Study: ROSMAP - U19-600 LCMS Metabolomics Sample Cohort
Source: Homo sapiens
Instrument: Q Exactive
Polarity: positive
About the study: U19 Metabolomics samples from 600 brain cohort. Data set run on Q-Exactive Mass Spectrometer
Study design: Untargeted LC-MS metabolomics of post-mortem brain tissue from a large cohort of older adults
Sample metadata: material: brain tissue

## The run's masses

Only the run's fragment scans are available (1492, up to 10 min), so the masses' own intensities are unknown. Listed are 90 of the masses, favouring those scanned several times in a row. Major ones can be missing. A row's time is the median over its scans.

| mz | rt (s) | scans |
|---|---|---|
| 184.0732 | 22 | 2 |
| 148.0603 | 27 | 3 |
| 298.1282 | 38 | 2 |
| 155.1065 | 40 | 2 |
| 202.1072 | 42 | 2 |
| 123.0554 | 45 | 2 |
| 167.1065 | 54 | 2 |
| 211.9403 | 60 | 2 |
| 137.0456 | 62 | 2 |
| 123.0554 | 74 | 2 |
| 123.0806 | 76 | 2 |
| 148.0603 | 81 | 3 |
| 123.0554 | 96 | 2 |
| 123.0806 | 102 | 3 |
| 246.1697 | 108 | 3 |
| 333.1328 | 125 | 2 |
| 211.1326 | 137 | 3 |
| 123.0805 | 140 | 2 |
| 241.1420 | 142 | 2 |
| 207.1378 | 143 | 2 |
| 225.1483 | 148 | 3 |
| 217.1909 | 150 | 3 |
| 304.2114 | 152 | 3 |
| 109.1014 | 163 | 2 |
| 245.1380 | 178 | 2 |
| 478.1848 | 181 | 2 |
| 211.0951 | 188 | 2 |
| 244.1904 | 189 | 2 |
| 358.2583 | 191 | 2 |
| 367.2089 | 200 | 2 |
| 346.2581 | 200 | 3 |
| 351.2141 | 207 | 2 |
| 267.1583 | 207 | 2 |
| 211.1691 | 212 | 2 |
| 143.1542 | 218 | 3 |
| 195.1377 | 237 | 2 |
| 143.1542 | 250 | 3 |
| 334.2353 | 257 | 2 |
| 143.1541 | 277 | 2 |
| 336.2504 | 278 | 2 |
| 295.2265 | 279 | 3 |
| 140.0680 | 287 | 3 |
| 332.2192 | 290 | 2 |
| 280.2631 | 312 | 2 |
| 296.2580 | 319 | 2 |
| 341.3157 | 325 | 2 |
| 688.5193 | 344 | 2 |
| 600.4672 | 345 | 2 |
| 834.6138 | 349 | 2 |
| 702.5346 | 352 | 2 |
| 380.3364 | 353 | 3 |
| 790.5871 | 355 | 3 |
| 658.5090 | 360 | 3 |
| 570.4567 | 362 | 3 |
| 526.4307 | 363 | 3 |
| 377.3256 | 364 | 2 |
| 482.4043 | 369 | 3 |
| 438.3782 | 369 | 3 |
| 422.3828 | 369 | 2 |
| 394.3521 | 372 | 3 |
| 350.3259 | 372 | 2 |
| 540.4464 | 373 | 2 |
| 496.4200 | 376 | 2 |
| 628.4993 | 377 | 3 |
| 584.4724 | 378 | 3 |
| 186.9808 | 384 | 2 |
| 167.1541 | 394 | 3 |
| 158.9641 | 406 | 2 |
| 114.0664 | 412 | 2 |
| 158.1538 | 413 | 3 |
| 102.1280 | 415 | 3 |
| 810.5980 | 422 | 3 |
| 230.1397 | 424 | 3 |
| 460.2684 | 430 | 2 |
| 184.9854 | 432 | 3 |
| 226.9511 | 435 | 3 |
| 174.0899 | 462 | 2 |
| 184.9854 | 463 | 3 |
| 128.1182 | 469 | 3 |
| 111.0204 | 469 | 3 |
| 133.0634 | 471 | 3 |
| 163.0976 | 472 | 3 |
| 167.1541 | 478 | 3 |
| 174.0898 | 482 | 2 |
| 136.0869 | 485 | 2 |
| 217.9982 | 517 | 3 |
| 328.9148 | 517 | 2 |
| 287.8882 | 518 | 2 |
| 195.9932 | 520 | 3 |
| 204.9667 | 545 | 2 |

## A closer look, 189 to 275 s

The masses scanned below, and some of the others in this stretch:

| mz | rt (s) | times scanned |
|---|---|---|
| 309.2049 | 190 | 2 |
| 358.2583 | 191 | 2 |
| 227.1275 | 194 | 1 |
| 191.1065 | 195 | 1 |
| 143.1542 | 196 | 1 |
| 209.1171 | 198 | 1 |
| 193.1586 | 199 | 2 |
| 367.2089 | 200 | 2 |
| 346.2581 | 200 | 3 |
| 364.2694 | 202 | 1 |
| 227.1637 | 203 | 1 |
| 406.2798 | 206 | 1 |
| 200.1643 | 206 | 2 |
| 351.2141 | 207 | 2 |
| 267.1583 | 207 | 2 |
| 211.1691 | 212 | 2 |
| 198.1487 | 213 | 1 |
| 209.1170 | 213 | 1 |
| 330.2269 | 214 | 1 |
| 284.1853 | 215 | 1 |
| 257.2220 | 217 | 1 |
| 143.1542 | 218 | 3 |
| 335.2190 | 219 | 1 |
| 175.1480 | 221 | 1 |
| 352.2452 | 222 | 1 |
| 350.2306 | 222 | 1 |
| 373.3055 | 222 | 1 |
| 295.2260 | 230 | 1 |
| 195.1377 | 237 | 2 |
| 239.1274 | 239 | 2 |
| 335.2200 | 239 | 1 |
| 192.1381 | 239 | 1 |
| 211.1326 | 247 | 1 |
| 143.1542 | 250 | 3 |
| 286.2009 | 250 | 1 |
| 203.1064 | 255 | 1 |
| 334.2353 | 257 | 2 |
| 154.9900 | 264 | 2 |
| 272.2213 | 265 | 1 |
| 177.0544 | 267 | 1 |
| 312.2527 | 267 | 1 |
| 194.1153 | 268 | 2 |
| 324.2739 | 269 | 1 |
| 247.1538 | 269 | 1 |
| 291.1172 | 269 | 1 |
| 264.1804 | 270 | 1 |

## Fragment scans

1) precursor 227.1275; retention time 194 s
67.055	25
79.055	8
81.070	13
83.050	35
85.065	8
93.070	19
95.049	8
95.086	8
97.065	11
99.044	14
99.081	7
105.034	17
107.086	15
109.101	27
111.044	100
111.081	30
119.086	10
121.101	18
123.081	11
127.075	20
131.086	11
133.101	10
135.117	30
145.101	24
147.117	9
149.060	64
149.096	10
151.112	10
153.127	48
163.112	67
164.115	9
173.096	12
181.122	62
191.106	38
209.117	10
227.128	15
Ion C12H19O4+, likely [M+H]+ of C12H18O4; structure open. Confidence 0.95.
Possible structures for C12H18O4 [M+H]+ (probability): Senkyunolide N, CCCCC1OC(=O)C2=C1CCC(O)C2O 15%; none of these 85%
Fragment ions: 227.128 C12H19O4+ precursor; 209.117 C12H17O3+; 191.106 C12H15O2+; 181.122 C11H17O2+; 173.096 C12H13O+; 163.112 C11H15O+; 153.127 C10H17O+; 151.112 C10H15O+; 149.096 C10H13O+; 149.060 C9H9O2+; 147.117 C11H15+; 145.101 C11H13+; 135.117 C10H15+; 133.101 C10H13+; 131.086 C10H11+; 127.075 C7H11O2+; 123.081 C8H11O+; 121.101 C9H13+; 119.086 C9H11+; 111.081 C7H11O+; 111.044 C6H7O2+; 109.101 C8H13+; 107.086 C8H11+; 105.034 C7H5O+; 99.081 C6H11O+; 99.044 C5H7O2+; 97.065 C6H9O+; 95.086 C7H11+; 95.049 C6H7O+; 93.070 C7H9+; 85.065 C5H9O+; 83.050 C5H7O+; 81.070 C6H9+; 79.055 C6H7+; 67.055 C5H7+

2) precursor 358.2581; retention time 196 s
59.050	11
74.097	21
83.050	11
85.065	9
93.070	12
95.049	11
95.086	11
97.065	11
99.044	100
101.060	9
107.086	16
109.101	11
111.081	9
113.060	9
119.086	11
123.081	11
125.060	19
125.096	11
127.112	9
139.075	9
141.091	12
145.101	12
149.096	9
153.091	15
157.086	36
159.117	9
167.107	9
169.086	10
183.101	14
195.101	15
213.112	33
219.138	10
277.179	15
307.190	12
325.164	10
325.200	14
Composition C19H36NO5+; not identified further. Confidence 0.93.
Fragment ions: 277.179 C17H25O3+; 213.112 C11H17O4+; 195.101 C11H15O3+; 183.101 C10H15O3+; 169.086 C9H13O3+; 167.107 C10H15O2+; 159.117 C12H15+; 157.086 C8H13O3+; 153.091 C9H13O2+; 149.096 C10H13O+; 145.101 C11H13+; 141.091 C8H13O2+; 139.075 C8H11O2+; 127.112 C8H15O+; 125.096 C8H13O+; 125.060 C7H9O2+; 123.081 C8H11O+; 119.086 C9H11+; 113.060 C6H9O2+; 111.081 C7H11O+; 109.101 C8H13+; 107.086 C8H11+; 101.060 C5H9O2+; 99.044 C5H7O2+; 97.065 C6H9O+; 95.086 C7H11+; 95.049 C6H7O+; 93.070 C7H9+; 85.065 C5H9O+; 83.050 C5H7O+; 59.050 C3H7O+

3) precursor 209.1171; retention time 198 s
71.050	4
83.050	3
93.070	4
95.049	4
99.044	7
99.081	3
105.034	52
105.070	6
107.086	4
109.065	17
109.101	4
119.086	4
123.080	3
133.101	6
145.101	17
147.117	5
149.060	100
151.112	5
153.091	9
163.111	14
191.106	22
Elutes with scan 1, and together they fit one molecule, C12H18O4, as [M+H]+ there and [M+H-H2O]+ here. The ion is then C12H17O3+.
Fragment ions: 191.106 C12H15O2+; 163.111 C11H15O+; 153.091 C9H13O2+; 151.112 C10H15O+; 149.060 C9H9O2+; 147.117 C11H15+; 145.101 C11H13+; 133.101 C10H13+; 119.086 C9H11+; 109.065 C7H9O+; 105.070 C8H9+; 105.034 C7H5O+; 99.044 C5H7O2+; 93.070 C7H9+

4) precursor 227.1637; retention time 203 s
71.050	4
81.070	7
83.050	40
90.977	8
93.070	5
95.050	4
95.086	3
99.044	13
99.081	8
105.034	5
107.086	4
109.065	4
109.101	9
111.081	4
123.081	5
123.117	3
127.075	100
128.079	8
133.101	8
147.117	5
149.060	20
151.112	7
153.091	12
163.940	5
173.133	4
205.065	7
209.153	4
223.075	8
Ion C13H23O3+, likely [M+H]+ of C13H22O3; structure open. Confidence 0.93.
Fragment ions: 209.153 C13H21O2+; 153.091 C9H13O2+; 151.112 C10H15O+; 147.117 C11H15+; 133.101 C10H13+; 127.075 C7H11O2+; 123.081 C8H11O+; 109.101 C8H13+; 107.086 C8H11+; 105.034 C7H5O+; 99.081 C6H11O+; 99.044 C5H7O2+; 95.050 C6H7O+; 93.070 C7H9+; 83.050 C5H7O+; 81.070 C6H9+; 71.050 C4H7O+

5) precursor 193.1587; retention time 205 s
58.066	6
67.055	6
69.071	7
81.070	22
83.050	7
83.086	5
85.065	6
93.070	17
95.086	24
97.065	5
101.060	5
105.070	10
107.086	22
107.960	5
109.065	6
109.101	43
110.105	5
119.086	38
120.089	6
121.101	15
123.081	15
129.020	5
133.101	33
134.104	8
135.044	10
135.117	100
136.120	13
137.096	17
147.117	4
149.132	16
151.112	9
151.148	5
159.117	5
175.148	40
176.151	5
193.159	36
Composition C13H21O+; not identified further. Confidence 1.00.
Fragment ions: 193.159 C13H21O+ precursor; 175.148 C13H19+; 159.117 C12H15+; 151.148 C11H19+; 151.112 C10H15O+; 149.132 C11H17+; 147.117 C11H15+; 137.096 C9H13O+; 135.117 C10H15+; 133.101 C10H13+; 123.081 C8H11O+; 121.101 C9H13+; 119.086 C9H11+; 109.101 C8H13+; 109.065 C7H9O+; 107.086 C8H11+; 105.070 C8H9+; 97.065 C6H9O+; 95.086 C7H11+; 93.070 C7H9+; 85.065 C5H9O+; 83.086 C6H11+; 83.050 C5H7O+; 81.070 C6H9+; 69.071 C5H9+; 67.055 C5H7+

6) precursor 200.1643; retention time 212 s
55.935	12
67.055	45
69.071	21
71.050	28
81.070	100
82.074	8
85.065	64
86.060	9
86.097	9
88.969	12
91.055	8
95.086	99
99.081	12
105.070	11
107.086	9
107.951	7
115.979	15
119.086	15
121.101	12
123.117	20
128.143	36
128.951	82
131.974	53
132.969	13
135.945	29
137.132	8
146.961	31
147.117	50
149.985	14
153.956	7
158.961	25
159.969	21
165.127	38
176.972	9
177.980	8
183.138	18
Composition C11H22NO2+; not identified further. Confidence 0.96.
Fragment ions: 183.138 C11H19O2+; 165.127 C11H17O+; 147.117 C11H15+; 137.132 C10H17+; 123.117 C9H15+; 121.101 C9H13+; 119.086 C9H11+; 107.086 C8H11+; 105.070 C8H9+; 99.081 C6H11O+; 95.086 C7H11+; 91.055 C7H7+; 85.065 C5H9O+; 81.070 C6H9+; 71.050 C4H7O+; 69.071 C5H9+; 67.055 C5H7+

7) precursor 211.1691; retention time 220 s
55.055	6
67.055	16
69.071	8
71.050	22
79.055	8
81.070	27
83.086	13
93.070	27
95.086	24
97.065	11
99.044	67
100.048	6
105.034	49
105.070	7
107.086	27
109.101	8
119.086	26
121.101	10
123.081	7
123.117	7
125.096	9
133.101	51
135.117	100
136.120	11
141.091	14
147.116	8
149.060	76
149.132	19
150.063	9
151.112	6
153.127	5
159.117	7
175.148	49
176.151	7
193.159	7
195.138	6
Ion C13H23O2+, likely [M+H]+ of C13H22O2; structure open. Confidence 0.98.
Fragment ions: 195.138 C12H19O2+; 193.159 C13H21O+; 175.148 C13H19+; 159.117 C12H15+; 153.127 C10H17O+; 151.112 C10H15O+; 149.132 C11H17+; 147.116 C11H15+; 141.091 C8H13O2+; 135.117 C10H15+; 133.101 C10H13+; 125.096 C8H13O+; 123.117 C9H15+; 123.081 C8H11O+; 121.101 C9H13+; 109.101 C8H13+; 107.086 C8H11+; 105.070 C8H9+; 99.044 C5H7O2+; 97.065 C6H9O+; 95.086 C7H11+; 93.070 C7H9+; 83.086 C6H11+; 81.070 C6H9+; 79.055 C6H7+; 71.050 C4H7O+; 69.071 C5H9+; 67.055 C5H7+; 55.055 C4H7+

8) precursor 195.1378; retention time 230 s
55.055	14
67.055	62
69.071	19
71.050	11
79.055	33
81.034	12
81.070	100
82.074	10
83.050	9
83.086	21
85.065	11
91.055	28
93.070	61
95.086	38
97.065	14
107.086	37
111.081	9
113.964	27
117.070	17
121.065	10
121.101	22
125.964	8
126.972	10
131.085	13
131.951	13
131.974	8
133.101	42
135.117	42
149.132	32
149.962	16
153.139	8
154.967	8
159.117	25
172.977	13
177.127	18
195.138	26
Composition C12H19O2+; not identified further. Confidence 1.00.
Fragment ions: 195.138 C12H19O2+ precursor; 177.127 C12H17O+; 159.117 C12H15+; 149.132 C11H17+; 135.117 C10H15+; 133.101 C10H13+; 131.085 C10H11+; 121.101 C9H13+; 121.065 C8H9O+; 117.070 C9H9+; 111.081 C7H11O+; 107.086 C8H11+; 97.065 C6H9O+; 95.086 C7H11+; 93.070 C7H9+; 91.055 C7H7+; 85.065 C5H9O+; 83.086 C6H11+; 83.050 C5H7O+; 81.070 C6H9+; 81.034 C5H5O+; 79.055 C6H7+; 71.050 C4H7O+; 69.071 C5H9+; 67.055 C5H7+; 55.055 C4H7+

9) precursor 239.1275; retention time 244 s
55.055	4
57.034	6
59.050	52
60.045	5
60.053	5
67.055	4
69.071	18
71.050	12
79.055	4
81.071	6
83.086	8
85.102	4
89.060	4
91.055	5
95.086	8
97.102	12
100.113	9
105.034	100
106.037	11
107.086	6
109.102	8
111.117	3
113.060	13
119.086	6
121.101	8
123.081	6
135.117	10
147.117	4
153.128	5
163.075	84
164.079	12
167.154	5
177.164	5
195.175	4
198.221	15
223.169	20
Ion C13H19O4+, likely [M+H]+ of C13H18O4; structure open. Confidence 0.94.
Fragment ions: 163.075 C10H11O2+; 153.128 C10H17O+; 135.117 C10H15+; 123.081 C8H11O+; 121.101 C9H13+; 119.086 C9H11+; 113.060 C6H9O2+; 109.102 C8H13+; 107.086 C8H11+; 105.034 C7H5O+; 97.102 C7H13+; 95.086 C7H11+; 91.055 C7H7+; 89.060 C4H9O2+; 85.102 C6H13+; 83.086 C6H11+; 81.071 C6H9+; 71.050 C4H7O+; 69.071 C5H9+; 59.050 C3H7O+; 57.034 C3H5O+

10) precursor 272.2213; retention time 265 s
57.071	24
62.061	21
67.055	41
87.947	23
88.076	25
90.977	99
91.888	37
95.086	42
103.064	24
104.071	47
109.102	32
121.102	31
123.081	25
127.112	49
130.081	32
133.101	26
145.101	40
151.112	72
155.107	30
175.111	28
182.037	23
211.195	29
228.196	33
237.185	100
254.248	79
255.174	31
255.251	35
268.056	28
Ion formula probably C15H30NO3+. Confidence 0.62.
Fragment ions: 237.185 C15H25O2+; 228.196 C13H26NO2+; 155.107 C9H15O2+; 145.101 C11H13+; 133.101 C10H13+; 127.112 C8H15O+; 123.081 C8H11O+; 121.102 C9H13+; 109.102 C8H13+; 104.071 C4H10NO2+; 95.086 C7H11+; 88.076 C4H10NO+; 67.055 C5H7+; 62.061 C2H8NO+; 57.071 C4H9+

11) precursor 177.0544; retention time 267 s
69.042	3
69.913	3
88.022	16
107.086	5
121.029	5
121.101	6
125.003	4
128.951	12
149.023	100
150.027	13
[M+H-H2O]+ of C10H10O4; best candidate, uncertain: Monoethyl phthalate, CCOC(=O)c1ccccc1C(=O)O. A better scan would help confirm this. Confidence 0.52.
Possible structures for C10H10O4 [M+H-H2O]+ (probability): Monoethyl phthalate, CCOC(=O)c1ccccc1C(=O)O 52%; none of these 48%
Fragment ions: 149.023 C8H5O3+; 121.029 C7H5O2+

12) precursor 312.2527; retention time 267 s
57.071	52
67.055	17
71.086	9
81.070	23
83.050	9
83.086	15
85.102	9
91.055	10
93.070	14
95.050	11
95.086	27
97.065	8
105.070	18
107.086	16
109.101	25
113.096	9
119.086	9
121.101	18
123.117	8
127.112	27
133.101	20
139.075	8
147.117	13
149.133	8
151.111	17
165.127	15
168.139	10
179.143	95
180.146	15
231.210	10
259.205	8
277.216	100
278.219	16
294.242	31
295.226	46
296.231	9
Composition C18H34NO3+; not identified further. Confidence 1.00.
Fragment ions: 295.226 C18H31O3+; 294.242 C18H32NO2+; 277.216 C18H29O2+; 259.205 C18H27O+; 231.210 C17H27+; 179.143 C12H19O+; 168.139 C10H18NO+; 165.127 C11H17O+; 151.111 C10H15O+; 149.133 C11H17+; 147.117 C11H15+; 139.075 C8H11O2+; 133.101 C10H13+; 127.112 C8H15O+; 123.117 C9H15+; 121.101 C9H13+; 119.086 C9H11+; 113.096 C7H13O+; 109.101 C8H13+; 107.086 C8H11+; 105.070 C8H9+; 97.065 C6H9O+; 95.086 C7H11+; 95.050 C6H7O+; 93.070 C7H9+; 91.055 C7H7+; 85.102 C6H13+; 83.086 C6H11+; 83.050 C5H7O+; 81.070 C6H9+; 71.086 C5H11+; 67.055 C5H7+; 57.071 C4H9+

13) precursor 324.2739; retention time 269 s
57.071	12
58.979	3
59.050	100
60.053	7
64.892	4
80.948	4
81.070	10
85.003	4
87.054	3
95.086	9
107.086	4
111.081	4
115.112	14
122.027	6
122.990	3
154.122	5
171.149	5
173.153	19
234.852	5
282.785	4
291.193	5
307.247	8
Ion C16H38NO5+, likely [M+NH4]+ of C16H34O5; structure open. Confidence 0.93.
Fragment ions: 173.153 C10H21O2+; 154.122 C9H16NO+; 115.112 C7H15O+; 95.086 C7H11+; 81.070 C6H9+; 59.050 C3H7O+; 57.071 C4H9+

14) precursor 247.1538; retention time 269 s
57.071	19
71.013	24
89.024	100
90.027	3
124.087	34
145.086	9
[M+H]+ of C12H22O5; best candidate, uncertain: dibutyl (s)-malate, CCCCOC(=O)CC(O)C(=O)OCCCC. Confidence 0.67.
Possible structures for C12H22O5 [M+H]+ (probability): dibutyl (s)-malate, CCCCOC(=O)CC(O)C(=O)OCCCC 67%; none of these 33%
Fragment ions: 145.086 C7H13O3+; 89.024 C3H5O3+; 71.013 C3H3O2+; 57.071 C4H9+

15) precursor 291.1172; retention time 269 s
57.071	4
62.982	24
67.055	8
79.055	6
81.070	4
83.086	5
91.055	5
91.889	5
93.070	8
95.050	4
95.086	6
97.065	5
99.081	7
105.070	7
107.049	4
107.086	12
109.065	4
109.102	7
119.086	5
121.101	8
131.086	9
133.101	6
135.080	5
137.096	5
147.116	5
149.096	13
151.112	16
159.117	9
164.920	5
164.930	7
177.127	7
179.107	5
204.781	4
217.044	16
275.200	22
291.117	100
Elutes with scan 14, and the two masses fit one molecule, C12H22O5, as [M+H]+ there and [M+2Na-H]+ here. Going by this scan only: By mass alone: 159.117 C12H15+, 151.112 C10H15O+, 149.096 C10H13O+, 135.080 C9H11O+, 133.101 C10H13+, 131.086 C10H11+, 121.101 C9H13+, 119.086 C9H11+, 109.102 C8H13+, 109.065 C7H9O+, 107.086 C8H11+, 107.049 C7H7O+, 105.070 C8H9+, 99.081 C6H11O+, 97.065 C6H9O+, 95.050 C6H7O+, 93.070 C7H9+, 91.055 C7H7+, 81.070 C6H9+. Commonly read as 91.055 (benzyl or tropylium), though other structures fit.

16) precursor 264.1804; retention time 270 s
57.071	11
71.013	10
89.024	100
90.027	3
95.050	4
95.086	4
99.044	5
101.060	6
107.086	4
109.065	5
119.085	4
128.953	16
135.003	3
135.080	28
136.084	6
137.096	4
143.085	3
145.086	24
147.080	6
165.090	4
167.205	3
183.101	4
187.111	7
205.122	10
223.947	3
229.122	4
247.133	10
Elutes with scan 14, and together they fit one molecule, C12H22O5, as [M+H]+ there and [M+NH4]+ here. [M+NH4]+ of C12H22O5; best candidate, uncertain: dibutyl (s)-malate, CCCCOC(=O)CC(O)C(=O)OCCCC. Confidence 0.68.
Possible structures for C12H22O5 [M+NH4]+ (probability): dibutyl (s)-malate, CCCCOC(=O)CC(O)C(=O)OCCCC 68%; none of these 32%
Fragment ions: 147.080 C10H11O+; 145.086 C7H13O3+; 135.080 C9H11O+; 119.085 C9H11+; 109.065 C7H9O+; 107.086 C8H11+; 101.060 C5H9O2+; 99.044 C5H7O2+; 95.050 C6H7O+; 89.024 C3H5O3+; 71.013 C3H3O2+; 57.071 C4H9+

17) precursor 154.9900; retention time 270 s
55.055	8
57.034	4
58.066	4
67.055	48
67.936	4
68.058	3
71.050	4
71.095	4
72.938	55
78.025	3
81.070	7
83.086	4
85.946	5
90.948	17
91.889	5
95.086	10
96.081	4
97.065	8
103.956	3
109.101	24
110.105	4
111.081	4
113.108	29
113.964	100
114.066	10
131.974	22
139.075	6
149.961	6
Reads as iron adduct ion (FeC4H7N2O+). Confidence 0.94.

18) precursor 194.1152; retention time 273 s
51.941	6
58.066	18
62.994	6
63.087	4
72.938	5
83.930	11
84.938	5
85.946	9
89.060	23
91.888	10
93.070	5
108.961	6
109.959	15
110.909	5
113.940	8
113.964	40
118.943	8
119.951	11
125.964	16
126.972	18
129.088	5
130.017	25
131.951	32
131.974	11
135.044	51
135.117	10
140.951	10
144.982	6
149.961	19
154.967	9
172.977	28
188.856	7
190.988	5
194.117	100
Reads as inorganic or metal-containing ion. A better scan would help confirm this. Confidence 0.78.

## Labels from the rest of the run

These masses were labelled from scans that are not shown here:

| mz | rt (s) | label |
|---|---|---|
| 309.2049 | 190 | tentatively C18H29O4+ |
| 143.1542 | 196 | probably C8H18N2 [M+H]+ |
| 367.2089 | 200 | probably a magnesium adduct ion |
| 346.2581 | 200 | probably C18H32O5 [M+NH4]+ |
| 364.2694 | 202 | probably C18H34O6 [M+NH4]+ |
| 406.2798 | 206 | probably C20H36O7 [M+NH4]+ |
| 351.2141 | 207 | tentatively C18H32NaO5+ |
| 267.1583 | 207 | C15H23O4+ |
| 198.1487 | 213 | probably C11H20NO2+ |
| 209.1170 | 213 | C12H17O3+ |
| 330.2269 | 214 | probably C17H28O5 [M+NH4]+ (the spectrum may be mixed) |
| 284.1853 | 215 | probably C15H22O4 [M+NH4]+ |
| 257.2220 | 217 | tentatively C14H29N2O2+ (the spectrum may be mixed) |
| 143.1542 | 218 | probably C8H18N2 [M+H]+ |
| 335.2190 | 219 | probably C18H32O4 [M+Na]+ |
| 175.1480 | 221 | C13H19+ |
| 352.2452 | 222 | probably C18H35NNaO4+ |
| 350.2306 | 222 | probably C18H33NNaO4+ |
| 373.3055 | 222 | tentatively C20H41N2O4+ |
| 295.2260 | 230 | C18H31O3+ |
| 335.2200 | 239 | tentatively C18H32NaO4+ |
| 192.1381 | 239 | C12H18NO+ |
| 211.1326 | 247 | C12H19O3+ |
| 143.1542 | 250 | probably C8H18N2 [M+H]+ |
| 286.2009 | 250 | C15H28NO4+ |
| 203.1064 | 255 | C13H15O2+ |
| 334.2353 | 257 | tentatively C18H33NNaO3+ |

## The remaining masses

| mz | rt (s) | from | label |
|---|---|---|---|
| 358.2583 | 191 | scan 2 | C19H36NO5+ |
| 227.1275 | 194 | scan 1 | probably C12H18O4 [M+H]+ |
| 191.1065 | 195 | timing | probably [M+H-2H2O]+ of the molecule that gives 227.1275 (C12H18O4) |
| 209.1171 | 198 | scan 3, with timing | probably [M+H-H2O]+ of the molecule that gives 227.1275 (C12H18O4) |
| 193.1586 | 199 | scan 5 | C13H21O+ |
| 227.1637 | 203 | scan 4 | probably C13H22O3 [M+H]+ |
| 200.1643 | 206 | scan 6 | C11H22NO2+ |
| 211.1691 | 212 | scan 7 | probably C13H22O2 [M+H]+ |
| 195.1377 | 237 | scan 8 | C12H19O2+ |
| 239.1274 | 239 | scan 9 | probably C13H18O4 [M+H]+ |
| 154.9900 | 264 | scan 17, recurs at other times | probably an iron adduct ion (perhaps background, or a peak's tail) |
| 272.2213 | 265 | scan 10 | tentatively C15H30NO3+ |
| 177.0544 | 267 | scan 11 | tentatively Monoethyl phthalate, C10H10O4 [M+H-H2O]+, usually a lab contaminant |
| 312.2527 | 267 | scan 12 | C18H34NO3+ |
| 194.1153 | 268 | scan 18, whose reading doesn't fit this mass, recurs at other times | unknown (perhaps background, or a peak's tail) |
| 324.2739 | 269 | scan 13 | probably C16H34O5 [M+NH4]+ |
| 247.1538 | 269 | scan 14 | tentatively dibutyl (s)-malate, C12H22O5 [M+H]+, usually a lab contaminant |
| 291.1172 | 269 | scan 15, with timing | probably [M+2Na-H]+ of the molecule that gives 247.1538 (tentatively dibutyl (s)-malate), usually a lab contaminant |
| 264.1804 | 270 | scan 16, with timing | probably [M+NH4]+ of the molecule that gives 247.1538 (tentatively dibutyl (s)-malate), usually a lab contaminant |

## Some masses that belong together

- At 194 s, 3 masses probably come from one molecule, C12H18O4: 227.1275 [M+H]+, 209.1171 [M+H-H2O]+ and 191.1065 [M+H-2H2O]+.
- At 269 s, 3 masses probably come from one molecule, tentatively dibutyl (s)-malate (C12H22O5), usually a lab contaminant: 247.1538 [M+H]+, 264.1804 [M+NH4]+ and 291.1172 [M+2Na-H]+.